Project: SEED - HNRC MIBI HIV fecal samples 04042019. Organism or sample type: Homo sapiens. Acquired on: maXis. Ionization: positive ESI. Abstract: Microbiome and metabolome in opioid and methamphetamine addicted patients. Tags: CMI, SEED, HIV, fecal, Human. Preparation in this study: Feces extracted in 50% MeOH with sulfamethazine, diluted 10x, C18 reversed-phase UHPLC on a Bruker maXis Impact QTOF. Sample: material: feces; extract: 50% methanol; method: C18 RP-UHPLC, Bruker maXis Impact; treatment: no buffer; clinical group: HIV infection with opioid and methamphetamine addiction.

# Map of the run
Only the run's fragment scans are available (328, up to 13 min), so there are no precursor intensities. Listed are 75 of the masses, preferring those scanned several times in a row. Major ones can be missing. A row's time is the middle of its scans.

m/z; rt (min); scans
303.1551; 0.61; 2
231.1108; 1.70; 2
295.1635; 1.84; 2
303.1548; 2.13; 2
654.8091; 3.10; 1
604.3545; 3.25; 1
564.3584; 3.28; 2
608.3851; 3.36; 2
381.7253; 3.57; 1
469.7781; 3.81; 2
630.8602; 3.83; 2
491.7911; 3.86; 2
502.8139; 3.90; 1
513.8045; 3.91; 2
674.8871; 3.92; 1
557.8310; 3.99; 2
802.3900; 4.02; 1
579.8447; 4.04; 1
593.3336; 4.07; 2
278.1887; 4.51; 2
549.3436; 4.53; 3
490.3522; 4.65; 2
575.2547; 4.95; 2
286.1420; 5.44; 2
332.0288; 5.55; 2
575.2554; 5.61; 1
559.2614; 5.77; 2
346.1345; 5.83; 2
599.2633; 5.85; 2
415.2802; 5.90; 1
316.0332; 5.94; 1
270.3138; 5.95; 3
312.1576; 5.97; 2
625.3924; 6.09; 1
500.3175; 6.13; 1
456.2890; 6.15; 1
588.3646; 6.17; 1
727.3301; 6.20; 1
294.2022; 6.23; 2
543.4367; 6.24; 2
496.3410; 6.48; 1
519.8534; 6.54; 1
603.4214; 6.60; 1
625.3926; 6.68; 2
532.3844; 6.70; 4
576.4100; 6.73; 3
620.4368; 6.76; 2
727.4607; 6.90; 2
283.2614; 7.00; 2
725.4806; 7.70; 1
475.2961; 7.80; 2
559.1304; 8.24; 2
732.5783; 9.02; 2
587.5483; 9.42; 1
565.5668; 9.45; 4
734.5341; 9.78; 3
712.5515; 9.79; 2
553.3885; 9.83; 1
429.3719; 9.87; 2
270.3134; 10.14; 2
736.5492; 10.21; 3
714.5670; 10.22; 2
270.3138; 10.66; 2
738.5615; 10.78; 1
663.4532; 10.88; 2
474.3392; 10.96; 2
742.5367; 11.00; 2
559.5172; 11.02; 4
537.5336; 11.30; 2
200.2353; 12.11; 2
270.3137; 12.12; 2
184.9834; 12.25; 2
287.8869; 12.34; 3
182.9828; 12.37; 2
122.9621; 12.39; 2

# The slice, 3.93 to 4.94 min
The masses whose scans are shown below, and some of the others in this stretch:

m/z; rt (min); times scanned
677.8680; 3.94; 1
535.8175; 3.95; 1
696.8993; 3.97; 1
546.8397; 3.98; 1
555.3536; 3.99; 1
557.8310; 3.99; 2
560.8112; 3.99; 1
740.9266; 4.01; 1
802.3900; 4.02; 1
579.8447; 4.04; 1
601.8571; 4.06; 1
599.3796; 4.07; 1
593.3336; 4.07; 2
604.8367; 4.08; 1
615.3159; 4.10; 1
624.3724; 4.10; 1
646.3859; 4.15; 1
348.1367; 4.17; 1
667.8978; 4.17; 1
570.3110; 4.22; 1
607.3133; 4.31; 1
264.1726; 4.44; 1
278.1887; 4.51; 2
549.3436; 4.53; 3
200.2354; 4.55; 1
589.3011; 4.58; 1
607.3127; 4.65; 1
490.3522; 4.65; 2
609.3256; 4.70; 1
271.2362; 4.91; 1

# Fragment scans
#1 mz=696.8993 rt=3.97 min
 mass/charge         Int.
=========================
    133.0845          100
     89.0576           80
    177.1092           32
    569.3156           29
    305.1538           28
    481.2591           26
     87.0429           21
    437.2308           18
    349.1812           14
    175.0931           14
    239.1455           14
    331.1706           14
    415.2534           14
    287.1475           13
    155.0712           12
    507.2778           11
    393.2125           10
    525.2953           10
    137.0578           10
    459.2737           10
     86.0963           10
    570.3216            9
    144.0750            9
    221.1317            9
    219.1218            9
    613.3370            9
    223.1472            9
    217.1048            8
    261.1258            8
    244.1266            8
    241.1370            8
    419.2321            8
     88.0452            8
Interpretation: Small ions: 89.0576 C4H9O2+, 87.0429 C4H7O2+, 86.0963 C5H12N+.

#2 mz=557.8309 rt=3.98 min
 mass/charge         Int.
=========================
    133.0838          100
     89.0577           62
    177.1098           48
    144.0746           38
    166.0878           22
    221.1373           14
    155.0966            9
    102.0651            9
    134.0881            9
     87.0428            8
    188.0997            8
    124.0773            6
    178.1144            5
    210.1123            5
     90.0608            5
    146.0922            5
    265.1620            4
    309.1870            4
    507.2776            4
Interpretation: Small ions: 89.0577 C4H9O2+, 87.0428 C4H7O2+.

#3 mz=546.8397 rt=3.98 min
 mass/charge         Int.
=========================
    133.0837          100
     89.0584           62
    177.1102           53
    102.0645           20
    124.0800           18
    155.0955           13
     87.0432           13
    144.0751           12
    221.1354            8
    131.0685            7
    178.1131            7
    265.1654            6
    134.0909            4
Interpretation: Small ions: 89.0584 C4H9O2+, 87.0432 C4H7O2+.

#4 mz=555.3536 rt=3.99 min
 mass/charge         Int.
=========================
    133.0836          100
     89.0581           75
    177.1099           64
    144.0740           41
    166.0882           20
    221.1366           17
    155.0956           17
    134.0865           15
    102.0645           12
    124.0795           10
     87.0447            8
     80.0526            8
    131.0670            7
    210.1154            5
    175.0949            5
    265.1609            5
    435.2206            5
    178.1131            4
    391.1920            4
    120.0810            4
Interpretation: Small ions: 89.0581 C4H9O2+, 87.0447 C4H7O2+.

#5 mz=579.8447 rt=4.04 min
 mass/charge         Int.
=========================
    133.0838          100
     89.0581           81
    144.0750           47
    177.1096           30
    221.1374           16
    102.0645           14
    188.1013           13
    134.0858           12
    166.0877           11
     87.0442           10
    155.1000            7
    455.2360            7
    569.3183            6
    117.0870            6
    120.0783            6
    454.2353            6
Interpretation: Small ions: 89.0581 C4H9O2+, 87.0442 C4H7O2+.

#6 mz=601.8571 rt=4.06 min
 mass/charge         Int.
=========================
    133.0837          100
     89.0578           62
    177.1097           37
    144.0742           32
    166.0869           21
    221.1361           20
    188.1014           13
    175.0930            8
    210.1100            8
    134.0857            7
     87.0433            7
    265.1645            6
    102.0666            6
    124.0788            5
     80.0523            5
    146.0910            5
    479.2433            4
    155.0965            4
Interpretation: Small ions: 89.0578 C4H9O2+, 87.0433 C4H7O2+.

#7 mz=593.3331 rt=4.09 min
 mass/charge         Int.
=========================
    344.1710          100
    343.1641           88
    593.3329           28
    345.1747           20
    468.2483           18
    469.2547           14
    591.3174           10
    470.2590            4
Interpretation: Likely formula C33H44N4O6 ([M+H]+, ion C33H45N4O6+). Confidence 0.88. Class: Tetrapyrroles and derivatives.
Chance of each structure for C33H44N4O6 [M+H]+: 0.12 CCC1=C(C)C(=O)NC1CC1=NC(=Cc2[nH]c(CC3NC(=O)C(CC)C3C)c(C)c2CCC(=O)O)C(CCC(=O)O)=C1C (in silico); 0.04 CCC=C(C)C(Cc1[nH]c(C=C2N=C(CC3NC(=O)C(C)=C3CC)C(C)=C2CCC(=O)O)c(CCC(=O)O)c1C)NC=O; 0.84 not listed
Peak formulas, by exact mass: 593.3329 precursor; 469.2547 C28H37O6+ loss of C5H8N4; 344.1710 C22H22N3O+

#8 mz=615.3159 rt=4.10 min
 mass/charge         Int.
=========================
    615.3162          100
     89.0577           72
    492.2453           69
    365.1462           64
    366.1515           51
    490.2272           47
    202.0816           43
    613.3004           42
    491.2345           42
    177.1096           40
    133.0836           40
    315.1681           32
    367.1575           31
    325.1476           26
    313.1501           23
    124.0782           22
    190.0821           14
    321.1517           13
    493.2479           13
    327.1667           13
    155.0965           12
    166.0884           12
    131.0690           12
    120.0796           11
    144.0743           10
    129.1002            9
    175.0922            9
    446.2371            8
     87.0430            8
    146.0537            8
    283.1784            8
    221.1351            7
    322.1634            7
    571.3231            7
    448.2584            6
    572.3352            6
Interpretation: Comes out with scan 7, and the two masses fit one molecule, C33H44N4O6, as [M+H]+ there and [M+Na]+ here. Without that clue: Small ions: 120.0796 C8H10N+, 89.0577 C4H9O2+, 87.0430 C4H7O2+.

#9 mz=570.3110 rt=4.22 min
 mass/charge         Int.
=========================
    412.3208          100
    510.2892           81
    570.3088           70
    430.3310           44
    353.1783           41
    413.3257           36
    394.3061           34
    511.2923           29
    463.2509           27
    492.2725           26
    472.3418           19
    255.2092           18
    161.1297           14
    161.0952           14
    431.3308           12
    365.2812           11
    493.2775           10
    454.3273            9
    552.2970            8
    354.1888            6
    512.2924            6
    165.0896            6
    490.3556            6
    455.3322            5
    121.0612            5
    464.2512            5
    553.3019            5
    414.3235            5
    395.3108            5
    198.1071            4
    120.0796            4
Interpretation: Likely formula C29H47NO8S ([M+H]+, ion C29H48NO8S+).

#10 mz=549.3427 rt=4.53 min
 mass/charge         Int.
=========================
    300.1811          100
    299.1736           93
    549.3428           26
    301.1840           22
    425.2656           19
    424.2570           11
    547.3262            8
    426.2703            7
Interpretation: Likely formula C32H44N4O4 ([M+H]+, ion C32H45N4O4+). Confidence 0.89. Class: Tetrapyrroles and derivatives. A better scan would help confirm this.
Peak formulas, by exact mass: 549.3428 precursor; 425.2656 C27H37O4+ loss of C5H8N4

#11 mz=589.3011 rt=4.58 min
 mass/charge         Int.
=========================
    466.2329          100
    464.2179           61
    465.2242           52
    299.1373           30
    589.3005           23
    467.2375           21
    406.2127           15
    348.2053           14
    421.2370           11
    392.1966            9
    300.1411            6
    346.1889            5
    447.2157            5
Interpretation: Likely formula C33H40N4O6 ([M+H]+, ion C33H41N4O6+). Confidence 0.86.
Chance of each structure for C33H40N4O6 [M+H]+: 0.13 CC=C1C(=CC2=NC(=Cc3[nH]c(CC4NC(=O)C(CC)=C4C)c(C)c3CCC(=O)O)C(CCC(=O)O)=C2C)NC(=O)C1C (in silico); 0.87 not listed
Peak formulas, by exact mass: 589.3005 precursor; 465.2242 C28H33O6+ loss of C5H8N4; 464.2179 C31H30NO3+; 406.2127 C29H28NO+ loss of C4H13N3O5; 392.1966 C28H26NO+ loss of C5H15N3O5; 346.1889 C22H24N3O+

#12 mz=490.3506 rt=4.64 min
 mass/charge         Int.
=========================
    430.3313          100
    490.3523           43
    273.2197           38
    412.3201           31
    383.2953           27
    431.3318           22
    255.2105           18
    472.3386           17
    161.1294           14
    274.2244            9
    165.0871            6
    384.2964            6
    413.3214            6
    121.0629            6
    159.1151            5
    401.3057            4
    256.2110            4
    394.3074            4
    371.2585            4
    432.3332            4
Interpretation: Likely formula C29H47NO5 ([M+H]+, ion C29H48NO5+). Confidence 0.91. Class: Steroids and steroid derivatives.
Chance of each structure for C29H47NO5 [M+H]+: 0.17 CC(=O)OC1CC(CO)CNC12OC1CC3C4CCC5CC(O)CCC5(C)C4CCC3(C)C1C2C (in silico); 0.83 not listed
Peak formulas, by exact mass: 490.3523 precursor; 472.3386 C29H46NO4+ loss of H2O; 412.3201 C27H42NO2+ loss of C2H6O3; 394.3074 C27H40NO+; 273.2197 C19H29O+; 255.2105 C19H27+; 161.1294 C12H17+; 159.1151 C12H15+; 121.0629 C8H9O+

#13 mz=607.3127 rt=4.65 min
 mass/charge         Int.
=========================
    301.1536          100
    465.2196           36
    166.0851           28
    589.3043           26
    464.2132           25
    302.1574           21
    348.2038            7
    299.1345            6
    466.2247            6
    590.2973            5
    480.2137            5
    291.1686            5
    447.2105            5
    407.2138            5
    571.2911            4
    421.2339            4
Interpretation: Likely formula C33H42N4O7 ([M+H]+, ion C33H43N4O7+). Confidence 0.78. Class: Tetrapyrroles and derivatives.
Peak formulas, by exact mass: 480.2137 C31H30NO4+; 465.2196 C28H33O6+ loss of C5H10N4O; 421.2339 C27H33O4+ loss of C6H10N4O3; 348.2038 C22H26N3O+; 166.0851 C9H12NO2+

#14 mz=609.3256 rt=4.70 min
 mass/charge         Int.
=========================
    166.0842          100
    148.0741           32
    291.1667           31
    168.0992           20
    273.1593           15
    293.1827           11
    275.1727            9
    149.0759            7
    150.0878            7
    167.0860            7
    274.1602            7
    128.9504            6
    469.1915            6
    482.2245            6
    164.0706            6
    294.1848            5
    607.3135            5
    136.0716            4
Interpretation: Likely formula C33H44N4O7 ([M+H]+, ion C33H45N4O7+). Confidence 0.86. Class: Tetrapyrroles and derivatives.
Chance of each structure for C33H44N4O7 [M+H]+: 0.10 CCC1=C(C)C(Cc2[nH]c(Cc3[nH]c(CC4NC(=O)C(C)=C4CCO)c(C)c3CCC(=O)O)c(CCC(=O)O)c2C)NC1=O; 0.90 not listed
Peak formulas, by exact mass: 293.1827 C16H25N2O3+; 291.1667 C16H23N2O3+; 275.1727 C16H23N2O2+; 168.0992 C9H14NO2+; 166.0842 C9H12NO2+; 148.0741 C9H10NO+

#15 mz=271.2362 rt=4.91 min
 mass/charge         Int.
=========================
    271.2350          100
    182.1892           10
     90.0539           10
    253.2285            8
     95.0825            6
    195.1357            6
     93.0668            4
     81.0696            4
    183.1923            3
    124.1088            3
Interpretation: Ion formula probably C15H31N2O2+. A better scan would help confirm this.

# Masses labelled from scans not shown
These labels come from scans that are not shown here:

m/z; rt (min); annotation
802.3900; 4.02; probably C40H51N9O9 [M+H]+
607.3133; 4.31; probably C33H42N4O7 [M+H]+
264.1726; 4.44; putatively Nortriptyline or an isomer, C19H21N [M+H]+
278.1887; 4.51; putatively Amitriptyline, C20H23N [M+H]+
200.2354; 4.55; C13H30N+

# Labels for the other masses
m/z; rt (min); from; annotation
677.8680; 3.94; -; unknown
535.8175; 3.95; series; probably an ethoxylated polymer, one of a series 44.026 Da apart in neutral mass
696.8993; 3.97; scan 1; unknown
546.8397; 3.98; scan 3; unknown
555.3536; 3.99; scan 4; unknown
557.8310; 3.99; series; probably an ethoxylated polymer, one of a series 44.026 Da apart in neutral mass
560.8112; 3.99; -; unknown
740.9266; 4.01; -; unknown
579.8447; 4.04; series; probably an ethoxylated polymer, one of a series 44.026 Da apart in neutral mass
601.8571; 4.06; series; probably an ethoxylated polymer, one of a series 44.026 Da apart in neutral mass
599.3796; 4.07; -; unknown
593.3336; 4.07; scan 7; probably C33H44N4O6 [M+H]+
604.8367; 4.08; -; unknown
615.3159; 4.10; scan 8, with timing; probably [M+Na]+ of the molecule that gives 593.3336 (C33H44N4O6)
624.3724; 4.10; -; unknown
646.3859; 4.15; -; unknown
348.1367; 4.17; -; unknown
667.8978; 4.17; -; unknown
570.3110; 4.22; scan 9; probably C29H47NO8S [M+H]+
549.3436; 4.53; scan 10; probably C32H44N4O4 [M+H]+
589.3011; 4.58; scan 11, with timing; probably [M+H-H2O]+ of the molecule that gives 607.3127 (C33H42N4O7)
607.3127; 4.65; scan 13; probably C33H42N4O7 [M+H]+
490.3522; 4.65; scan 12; probably C29H47NO5 [M+H]+
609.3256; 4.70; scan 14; probably C33H44N4O7 [M+H]+
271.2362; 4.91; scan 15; tentatively C15H31N2O2+

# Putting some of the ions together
- At 4.07 min, 2 masses probably come from one molecule, C33H44N4O6: 593.3336 [M+H]+ and 615.3159 [M+Na]+.
- At 4.65 min, 2 masses probably come from one molecule, C33H42N4O7: 607.3127 [M+H]+ and 589.3011 [M+H-H2O]+.